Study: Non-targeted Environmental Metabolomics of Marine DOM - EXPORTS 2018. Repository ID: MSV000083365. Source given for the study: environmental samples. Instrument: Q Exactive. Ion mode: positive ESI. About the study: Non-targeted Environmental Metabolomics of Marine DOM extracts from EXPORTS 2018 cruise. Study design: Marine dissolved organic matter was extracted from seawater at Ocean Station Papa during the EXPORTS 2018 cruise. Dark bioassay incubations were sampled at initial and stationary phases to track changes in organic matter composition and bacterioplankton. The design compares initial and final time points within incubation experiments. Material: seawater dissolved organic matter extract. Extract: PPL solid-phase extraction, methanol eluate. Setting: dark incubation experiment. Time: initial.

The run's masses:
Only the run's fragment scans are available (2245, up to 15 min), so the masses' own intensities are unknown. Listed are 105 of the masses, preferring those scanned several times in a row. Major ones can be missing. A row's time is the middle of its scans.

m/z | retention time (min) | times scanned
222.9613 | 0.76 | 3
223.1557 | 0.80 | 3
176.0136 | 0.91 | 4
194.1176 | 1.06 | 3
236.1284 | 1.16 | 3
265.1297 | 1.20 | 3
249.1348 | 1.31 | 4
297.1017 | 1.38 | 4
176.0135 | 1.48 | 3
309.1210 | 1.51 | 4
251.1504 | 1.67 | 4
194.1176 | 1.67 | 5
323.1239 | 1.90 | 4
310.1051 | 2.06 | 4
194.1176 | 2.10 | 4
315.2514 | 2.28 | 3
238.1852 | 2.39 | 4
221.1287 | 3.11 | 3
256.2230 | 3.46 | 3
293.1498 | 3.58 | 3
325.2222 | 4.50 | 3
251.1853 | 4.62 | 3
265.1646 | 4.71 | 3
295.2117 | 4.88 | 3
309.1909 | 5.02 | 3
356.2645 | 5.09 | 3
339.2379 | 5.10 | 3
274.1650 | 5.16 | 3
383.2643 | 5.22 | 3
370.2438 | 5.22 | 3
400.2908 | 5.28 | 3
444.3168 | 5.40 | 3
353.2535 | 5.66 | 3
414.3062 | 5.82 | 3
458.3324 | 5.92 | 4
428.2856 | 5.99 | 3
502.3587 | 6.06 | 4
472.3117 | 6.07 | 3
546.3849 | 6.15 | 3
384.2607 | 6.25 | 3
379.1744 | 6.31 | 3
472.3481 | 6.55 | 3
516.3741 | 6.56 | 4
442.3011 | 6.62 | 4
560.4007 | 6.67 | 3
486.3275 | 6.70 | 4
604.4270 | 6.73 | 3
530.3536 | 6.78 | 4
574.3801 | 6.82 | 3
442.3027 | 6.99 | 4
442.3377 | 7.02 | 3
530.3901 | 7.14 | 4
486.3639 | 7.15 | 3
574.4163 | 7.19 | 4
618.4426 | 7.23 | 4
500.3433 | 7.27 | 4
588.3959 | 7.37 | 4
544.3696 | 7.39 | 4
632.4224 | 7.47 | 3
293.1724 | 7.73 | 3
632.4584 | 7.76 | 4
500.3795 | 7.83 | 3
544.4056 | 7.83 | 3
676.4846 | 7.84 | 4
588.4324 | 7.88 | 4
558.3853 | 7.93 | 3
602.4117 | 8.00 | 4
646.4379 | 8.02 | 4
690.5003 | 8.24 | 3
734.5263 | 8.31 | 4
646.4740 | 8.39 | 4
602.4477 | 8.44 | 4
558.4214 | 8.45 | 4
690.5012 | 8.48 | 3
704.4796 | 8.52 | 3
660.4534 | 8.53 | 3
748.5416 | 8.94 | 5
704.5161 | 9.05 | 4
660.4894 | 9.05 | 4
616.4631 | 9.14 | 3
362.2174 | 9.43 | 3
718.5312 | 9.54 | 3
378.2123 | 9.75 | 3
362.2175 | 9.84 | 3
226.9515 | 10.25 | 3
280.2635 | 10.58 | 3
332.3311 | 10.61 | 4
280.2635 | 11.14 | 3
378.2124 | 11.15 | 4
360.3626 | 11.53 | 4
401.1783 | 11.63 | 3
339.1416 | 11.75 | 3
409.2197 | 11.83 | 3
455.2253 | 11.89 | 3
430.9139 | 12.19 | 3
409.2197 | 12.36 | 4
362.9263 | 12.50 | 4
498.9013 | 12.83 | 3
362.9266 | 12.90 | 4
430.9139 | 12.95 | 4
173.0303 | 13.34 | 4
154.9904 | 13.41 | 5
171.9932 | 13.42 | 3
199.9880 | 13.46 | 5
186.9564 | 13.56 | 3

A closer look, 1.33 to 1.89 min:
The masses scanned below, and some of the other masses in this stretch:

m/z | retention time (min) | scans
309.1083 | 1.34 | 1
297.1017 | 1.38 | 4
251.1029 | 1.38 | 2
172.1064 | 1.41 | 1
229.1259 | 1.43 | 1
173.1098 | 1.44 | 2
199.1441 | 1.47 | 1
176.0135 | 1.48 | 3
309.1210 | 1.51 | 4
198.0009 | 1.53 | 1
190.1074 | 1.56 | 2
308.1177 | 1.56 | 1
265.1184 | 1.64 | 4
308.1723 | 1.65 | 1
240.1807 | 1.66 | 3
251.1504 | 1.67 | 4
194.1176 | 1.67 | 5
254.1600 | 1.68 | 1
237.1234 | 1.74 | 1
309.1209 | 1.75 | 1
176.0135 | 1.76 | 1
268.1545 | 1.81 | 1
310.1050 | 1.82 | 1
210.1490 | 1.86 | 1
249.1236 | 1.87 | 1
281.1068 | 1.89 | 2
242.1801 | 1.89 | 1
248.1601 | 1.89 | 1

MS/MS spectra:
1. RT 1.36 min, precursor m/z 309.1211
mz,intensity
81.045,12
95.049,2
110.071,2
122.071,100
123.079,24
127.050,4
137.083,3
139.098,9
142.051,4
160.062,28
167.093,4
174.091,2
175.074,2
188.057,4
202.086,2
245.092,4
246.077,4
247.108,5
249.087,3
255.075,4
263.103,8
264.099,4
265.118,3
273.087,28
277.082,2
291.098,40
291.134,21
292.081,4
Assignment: By mass alone: 160.062 C7H6N5+, 139.098 C6H11N4+, 122.071 C6H8N3+, 81.045 C4H5N2+.

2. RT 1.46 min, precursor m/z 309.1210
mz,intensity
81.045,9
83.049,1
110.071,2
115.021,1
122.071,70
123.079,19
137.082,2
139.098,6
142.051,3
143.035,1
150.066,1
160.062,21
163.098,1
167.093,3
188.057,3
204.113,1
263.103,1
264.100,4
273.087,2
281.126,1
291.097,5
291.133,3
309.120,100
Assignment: By mass alone: 160.062 C7H6N5+, 139.098 C6H11N4+, 122.071 C6H8N3+, 81.045 C4H5N2+.

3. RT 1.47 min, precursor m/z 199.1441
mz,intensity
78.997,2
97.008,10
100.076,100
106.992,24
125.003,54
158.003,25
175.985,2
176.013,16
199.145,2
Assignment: The ion is C10H19N2O2+. This ion alone may not settle the call. Much of the strong signal is not assigned to this ion.

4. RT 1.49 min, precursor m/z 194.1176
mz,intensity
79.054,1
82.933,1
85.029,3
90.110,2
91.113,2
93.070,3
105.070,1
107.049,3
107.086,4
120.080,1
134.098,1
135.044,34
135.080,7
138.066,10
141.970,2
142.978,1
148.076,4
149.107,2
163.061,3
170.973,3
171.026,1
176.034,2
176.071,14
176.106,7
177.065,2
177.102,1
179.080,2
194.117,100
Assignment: Ion C11H16NO2+, likely [M+H]+ of C11H15NO2; structure open. Estimated probability 0.78.
Peaks: 194.117 C11H16NO2+ (precursor); 176.106 C11H14NO+; 148.076 C9H10NO+; 135.080 C9H11O+; 135.044 C8H7O2+; 107.086 C8H11+; 107.049 C7H7O+; 93.070 C7H9+; 85.029 C4H5O2+

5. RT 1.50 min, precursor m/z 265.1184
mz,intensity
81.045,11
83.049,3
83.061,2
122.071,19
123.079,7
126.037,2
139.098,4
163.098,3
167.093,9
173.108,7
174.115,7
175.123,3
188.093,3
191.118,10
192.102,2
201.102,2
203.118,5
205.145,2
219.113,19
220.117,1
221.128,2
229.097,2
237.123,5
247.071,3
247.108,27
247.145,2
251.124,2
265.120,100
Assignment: The ion is C13H17N2O4+. Estimated probability 1.00.
Peaks: 265.120 C13H17N2O4+ (precursor); 247.108 C13H15N2O3+; 237.123 C12H17N2O3+; 229.097 C13H13N2O2+; 221.128 C12H17N2O2+; 219.113 C12H15N2O2+; 203.118 C12H15N2O+; 201.102 C12H13N2O+; 192.102 C11H14NO2+; 191.118 C11H15N2O+; 188.093 C8H14NO4+; 175.123 C11H15N2+; 174.115 C11H14N2+•; 173.108 C11H13N2+; 83.061 C4H7N2+; 81.045 C4H5N2+

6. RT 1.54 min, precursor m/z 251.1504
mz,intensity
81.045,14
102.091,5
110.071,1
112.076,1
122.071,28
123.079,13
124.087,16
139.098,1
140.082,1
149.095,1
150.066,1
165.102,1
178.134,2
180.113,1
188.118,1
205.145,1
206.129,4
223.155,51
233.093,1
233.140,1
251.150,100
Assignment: Ion C12H19N4O2+, likely [M+H]+ of C12H18N4O2; structure open. Estimated probability 0.74. Likely class: Diazines.
Ranked candidates for C12H18N4O2 [M+H]+: 19% CC(=CCCO)N(C=O)Cc1cnc(C)nc1N; 9% CCC(=O)C(C)N(C=O)Cc1cnc(C)nc1N (in silico); 72% something else
Peaks: 251.150 C12H19N4O2+ (precursor); 223.155 C11H19N4O+; 206.129 C11H16N3O+; 124.087 C6H10N3+; 123.079 C6H9N3+•; 122.071 C6H8N3+; 102.091 C5H12NO+; 81.045 C4H5N2+

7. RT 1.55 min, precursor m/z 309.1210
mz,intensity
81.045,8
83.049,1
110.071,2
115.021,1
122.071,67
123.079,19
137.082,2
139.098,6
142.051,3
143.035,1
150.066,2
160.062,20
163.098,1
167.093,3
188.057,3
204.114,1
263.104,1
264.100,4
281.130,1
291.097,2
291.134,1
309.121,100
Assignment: Ion formula probably C13H18N5O2S+. The selected precursor is its M+1 isotope peak. Estimated probability 0.86.

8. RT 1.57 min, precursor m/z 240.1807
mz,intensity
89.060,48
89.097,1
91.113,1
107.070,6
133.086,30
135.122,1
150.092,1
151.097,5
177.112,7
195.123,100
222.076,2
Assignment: [M+NH4]+ of C10H22O5, probably 3,6,9,12-Tetraoxatetradecan-1-ol, CCOCCOCCOCCOCCO. Estimated probability 0.73. Likely class: Organooxygen compounds.
Ranked candidates for C10H22O5 [M+NH4]+: 73% 3,6,9,12-Tetraoxatetradecan-1-ol, CCOCCOCCOCCOCCO; 27% something else
Peaks: 195.123 C8H19O5+; 177.112 C8H17O4+; 151.097 C6H15O4+ from *OCCOCCOCCO; 107.070 C4H11O3+ from *OCCOCCO; 89.060 C4H9O2+

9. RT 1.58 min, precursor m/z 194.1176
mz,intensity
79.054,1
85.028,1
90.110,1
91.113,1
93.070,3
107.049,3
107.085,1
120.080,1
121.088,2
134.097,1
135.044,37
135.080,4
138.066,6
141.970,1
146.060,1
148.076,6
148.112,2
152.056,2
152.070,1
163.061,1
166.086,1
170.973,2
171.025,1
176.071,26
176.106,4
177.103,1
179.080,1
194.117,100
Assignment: Ion C11H16NO2+, likely [M+H]+ of C11H15NO2; structure open. A better scan would help confirm this. Estimated probability 0.76.
Peaks: 194.117 C11H16NO2+ (precursor); 166.086 C9H12NO2+; 148.112 C10H14N+; 148.076 C9H10NO+; 135.080 C9H11O+; 135.044 C8H7O2+; 107.049 C7H7O+; 93.070 C7H9+

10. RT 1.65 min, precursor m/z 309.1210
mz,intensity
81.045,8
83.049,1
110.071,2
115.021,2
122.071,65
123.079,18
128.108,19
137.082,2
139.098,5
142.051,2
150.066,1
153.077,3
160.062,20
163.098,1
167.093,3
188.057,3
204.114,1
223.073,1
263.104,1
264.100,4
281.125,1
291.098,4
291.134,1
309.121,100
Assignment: By mass alone: 160.062 C7H6N5+, 139.098 C6H11N4+, 122.071 C6H8N3+, 81.045 C4H5N2+.

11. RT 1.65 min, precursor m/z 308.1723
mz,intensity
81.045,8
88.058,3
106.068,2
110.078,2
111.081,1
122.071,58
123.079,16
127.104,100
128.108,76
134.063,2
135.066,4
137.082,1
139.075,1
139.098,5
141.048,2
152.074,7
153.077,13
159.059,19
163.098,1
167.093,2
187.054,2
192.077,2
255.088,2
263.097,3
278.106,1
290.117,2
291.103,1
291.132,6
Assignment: By mass alone: 153.077 C6H9N4O+, 122.071 C6H8N3+, 81.045 C4H5N2+.

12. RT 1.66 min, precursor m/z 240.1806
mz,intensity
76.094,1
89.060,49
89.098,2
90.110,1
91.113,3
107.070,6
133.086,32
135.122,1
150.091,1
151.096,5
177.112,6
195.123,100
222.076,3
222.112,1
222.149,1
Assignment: [M+NH4]+ of C10H22O5, probably 3,6,9,12-Tetraoxatetradecan-1-ol, CCOCCOCCOCCOCCO. Estimated probability 0.72. Likely class: Organooxygen compounds.
Ranked candidates for C10H22O5 [M+NH4]+: 72% 3,6,9,12-Tetraoxatetradecan-1-ol, CCOCCOCCOCCOCCO; 28% something else
Peaks: 195.123 C8H19O5+; 177.112 C8H17O4+; 151.096 C6H15O4+ from *OCCOCCOCCO; 107.070 C4H11O3+ from *OCCOCCO; 89.060 C4H9O2+

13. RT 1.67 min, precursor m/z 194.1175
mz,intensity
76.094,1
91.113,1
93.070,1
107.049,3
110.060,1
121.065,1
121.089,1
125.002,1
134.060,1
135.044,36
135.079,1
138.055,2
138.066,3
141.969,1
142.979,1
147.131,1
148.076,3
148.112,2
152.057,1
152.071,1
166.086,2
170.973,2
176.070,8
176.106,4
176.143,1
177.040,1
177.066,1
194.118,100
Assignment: Ion C11H16NO2+, likely [M+H]+ of C11H15NO2; structure open. Estimated probability 0.84.
Ranked candidates for C11H15NO2 [M+H]+: 13% 2-phenyl-2-(propylamino)acetic acid, CCCNC(C(=O)O)c1ccccc1; 7% 2-phenyl-2-(trimethylazaniumyl)acetate, C[N+](C)(C)C(C(=O)[O-])c1ccccc1; 80% something else
Peaks: 194.118 C11H16NO2+ (precursor); 176.106 C11H14NO+; 166.086 C9H12NO2+; 148.112 C10H14N+; 148.076 C9H10NO+; 138.055 C7H8NO2+; 135.044 C8H7O2+; 107.049 C7H7O+

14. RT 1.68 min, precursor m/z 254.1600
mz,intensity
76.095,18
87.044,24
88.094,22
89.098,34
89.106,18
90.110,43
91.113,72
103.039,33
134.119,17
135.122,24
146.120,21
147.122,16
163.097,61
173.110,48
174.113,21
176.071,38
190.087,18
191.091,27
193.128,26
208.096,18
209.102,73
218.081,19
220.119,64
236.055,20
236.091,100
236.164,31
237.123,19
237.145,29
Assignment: The ion is C10H24NO6+. A better scan would help confirm this.

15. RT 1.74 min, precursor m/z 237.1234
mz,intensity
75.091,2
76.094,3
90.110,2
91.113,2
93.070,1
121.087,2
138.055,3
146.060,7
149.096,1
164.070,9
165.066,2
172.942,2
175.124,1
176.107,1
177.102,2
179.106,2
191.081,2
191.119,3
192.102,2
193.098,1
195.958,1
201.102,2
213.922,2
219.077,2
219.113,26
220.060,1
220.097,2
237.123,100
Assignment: Ion C12H17N2O3+, likely [M+H]+ of C12H16N2O3; structure open. Estimated probability 0.81.
Peaks: 237.123 C12H17N2O3+ (precursor); 220.097 C12H14NO3+; 219.113 C12H15N2O2+; 201.102 C12H13N2O+; 193.098 C10H13N2O2+; 192.102 C11H14NO2+; 191.119 C11H15N2O+; 191.081 C10H11N2O2+; 179.106 C11H15O2+; 177.102 C10H13N2O+; 176.107 C11H14NO+; 175.124 C11H15N2+; 165.066 C8H9N2O2+; 164.070 C9H10NO2+; 149.096 C10H13O+; 146.060 C9H8NO+; 138.055 C7H8NO2+; 93.070 C7H9+; 75.091 C3H11N2+

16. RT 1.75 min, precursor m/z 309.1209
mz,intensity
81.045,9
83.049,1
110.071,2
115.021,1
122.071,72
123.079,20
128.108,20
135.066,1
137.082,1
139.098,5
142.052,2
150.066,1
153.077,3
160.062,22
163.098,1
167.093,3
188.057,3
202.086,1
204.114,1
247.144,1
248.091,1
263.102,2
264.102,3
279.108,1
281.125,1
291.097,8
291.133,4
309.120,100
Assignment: By mass alone: 160.062 C7H6N5+, 139.098 C6H11N4+, 122.071 C6H8N3+, 81.045 C4H5N2+. Ranked ion formulas (unconfirmed): C14H13N8O+ 0.13.

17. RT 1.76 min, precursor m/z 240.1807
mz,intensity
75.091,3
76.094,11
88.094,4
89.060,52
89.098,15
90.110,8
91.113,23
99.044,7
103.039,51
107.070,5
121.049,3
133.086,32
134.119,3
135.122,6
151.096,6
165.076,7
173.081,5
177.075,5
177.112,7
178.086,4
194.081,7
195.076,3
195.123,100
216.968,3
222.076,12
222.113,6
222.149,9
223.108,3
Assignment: Ion C10H26NO5+, likely [M+NH4]+ of C10H22O5; structure open. Estimated probability 0.88. Likely class: Organooxygen compounds. A better scan would help confirm this.
Ranked candidates for C10H22O5 [M+NH4]+: 39% 3,6,9,12-Tetraoxatetradecan-1-ol, CCOCCOCCOCCOCCO; 61% something else
Peaks: 195.123 C8H19O5+; 177.112 C8H17O4+; 151.096 C6H15O4+; 107.070 C4H11O3+; 103.039 C4H7O3+; 99.044 C5H7O2+; 89.060 C4H9O2+

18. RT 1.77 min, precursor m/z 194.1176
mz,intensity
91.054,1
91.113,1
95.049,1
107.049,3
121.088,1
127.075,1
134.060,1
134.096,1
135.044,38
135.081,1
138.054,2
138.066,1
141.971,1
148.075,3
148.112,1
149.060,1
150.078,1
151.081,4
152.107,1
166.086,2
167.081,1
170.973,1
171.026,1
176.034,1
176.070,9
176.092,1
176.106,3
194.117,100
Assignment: The ion is C11H16NO2+. A better scan would help confirm this. Estimated probability 0.96.
Peaks: 194.117 C11H16NO2+ (precursor); 166.086 C9H12NO2+; 148.075 C9H10NO+; 138.054 C7H8NO2+; 135.044 C8H7O2+; 107.049 C7H7O+

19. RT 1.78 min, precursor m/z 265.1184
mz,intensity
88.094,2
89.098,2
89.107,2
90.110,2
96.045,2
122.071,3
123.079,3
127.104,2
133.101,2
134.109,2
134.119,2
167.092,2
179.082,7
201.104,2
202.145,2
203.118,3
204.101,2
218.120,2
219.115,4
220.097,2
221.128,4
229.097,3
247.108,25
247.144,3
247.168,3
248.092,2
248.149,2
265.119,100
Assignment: Ion C13H17N2O4+, likely [M+H]+ of C13H16N2O4; structure open. Estimated probability 0.80.
Peaks: 265.119 C13H17N2O4+ (precursor); 248.092 C13H14NO4+; 247.108 C13H15N2O3+; 229.097 C13H13N2O2+; 221.128 C12H17N2O2+; 220.097 C12H14NO3+; 204.101 C12H14NO2+; 203.118 C12H15N2O+; 179.082 C9H11N2O2+; 133.101 C10H13+; 96.045 C5H6NO+

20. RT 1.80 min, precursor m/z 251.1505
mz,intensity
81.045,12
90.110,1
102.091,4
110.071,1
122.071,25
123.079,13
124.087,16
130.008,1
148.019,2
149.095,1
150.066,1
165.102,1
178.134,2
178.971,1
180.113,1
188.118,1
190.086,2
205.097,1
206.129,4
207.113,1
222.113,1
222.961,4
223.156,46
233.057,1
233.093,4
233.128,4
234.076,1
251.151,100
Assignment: Ion C12H19N4O2+, likely [M+H]+ of C12H18N4O2; structure open. Estimated probability 0.75.
Ranked candidates for C12H18N4O2 [M+H]+: 30% CC(=CCCO)N(C=O)Cc1cnc(C)nc1N; 6% CCC(=O)C(C)N(C=O)Cc1cnc(C)nc1N (in silico); 64% something else
Peaks: 251.151 C12H19N4O2+ (precursor); 223.156 C11H19N4O+; 206.129 C11H16N3O+; 190.086 C11H12NO2+; 124.087 C6H10N3+; 123.079 C6H9N3+•; 122.071 C6H8N3+; 102.091 C5H12NO+; 81.045 C4H5N2+

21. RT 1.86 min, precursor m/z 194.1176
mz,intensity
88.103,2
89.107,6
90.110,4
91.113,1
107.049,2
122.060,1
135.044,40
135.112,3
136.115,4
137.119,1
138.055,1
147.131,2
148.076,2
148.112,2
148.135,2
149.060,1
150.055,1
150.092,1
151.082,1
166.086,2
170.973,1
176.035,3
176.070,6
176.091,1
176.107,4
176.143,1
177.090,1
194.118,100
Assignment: Ion C11H16NO2+, likely [M+H]+ of C11H15NO2; structure open. A better scan would help confirm this. Estimated probability 0.74.
Peaks: 194.118 C11H16NO2+ (precursor); 176.107 C11H14NO+; 166.086 C9H12NO2+; 148.112 C10H14N+; 148.076 C9H10NO+; 135.044 C8H7O2+; 107.049 C7H7O+

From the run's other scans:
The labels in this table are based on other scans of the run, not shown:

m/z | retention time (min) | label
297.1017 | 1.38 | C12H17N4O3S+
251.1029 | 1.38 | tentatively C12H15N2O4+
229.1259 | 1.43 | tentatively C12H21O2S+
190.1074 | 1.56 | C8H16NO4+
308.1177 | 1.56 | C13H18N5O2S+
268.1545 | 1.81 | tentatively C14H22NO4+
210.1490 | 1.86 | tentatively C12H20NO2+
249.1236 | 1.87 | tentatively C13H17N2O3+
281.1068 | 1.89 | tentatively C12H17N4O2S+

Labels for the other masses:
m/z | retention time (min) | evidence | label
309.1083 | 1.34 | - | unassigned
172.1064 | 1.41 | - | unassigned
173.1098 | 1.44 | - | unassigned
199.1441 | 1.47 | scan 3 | probably C10H19N2O2+ (the spectrum may be mixed)
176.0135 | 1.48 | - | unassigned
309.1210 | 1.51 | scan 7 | perhaps an isotope peak of C13H18N5O2S+
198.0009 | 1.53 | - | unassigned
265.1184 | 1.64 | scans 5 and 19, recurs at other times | probably C13H16N2O4 [M+H]+ (perhaps background, or a peak's tail)
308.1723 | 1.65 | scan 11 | unassigned
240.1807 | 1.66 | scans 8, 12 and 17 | likely 3,6,9,12-Tetraoxatetradecan-1-ol, C10H22O5 [M+NH4]+, usually a lab contaminant
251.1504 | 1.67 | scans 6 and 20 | probably C12H18N4O2 [M+H]+
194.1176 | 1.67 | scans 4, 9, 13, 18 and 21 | probably C11H15NO2 [M+H]+
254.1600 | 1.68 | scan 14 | probably C10H24NO6+
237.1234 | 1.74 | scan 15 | probably C12H16N2O3 [M+H]+
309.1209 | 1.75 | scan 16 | unassigned
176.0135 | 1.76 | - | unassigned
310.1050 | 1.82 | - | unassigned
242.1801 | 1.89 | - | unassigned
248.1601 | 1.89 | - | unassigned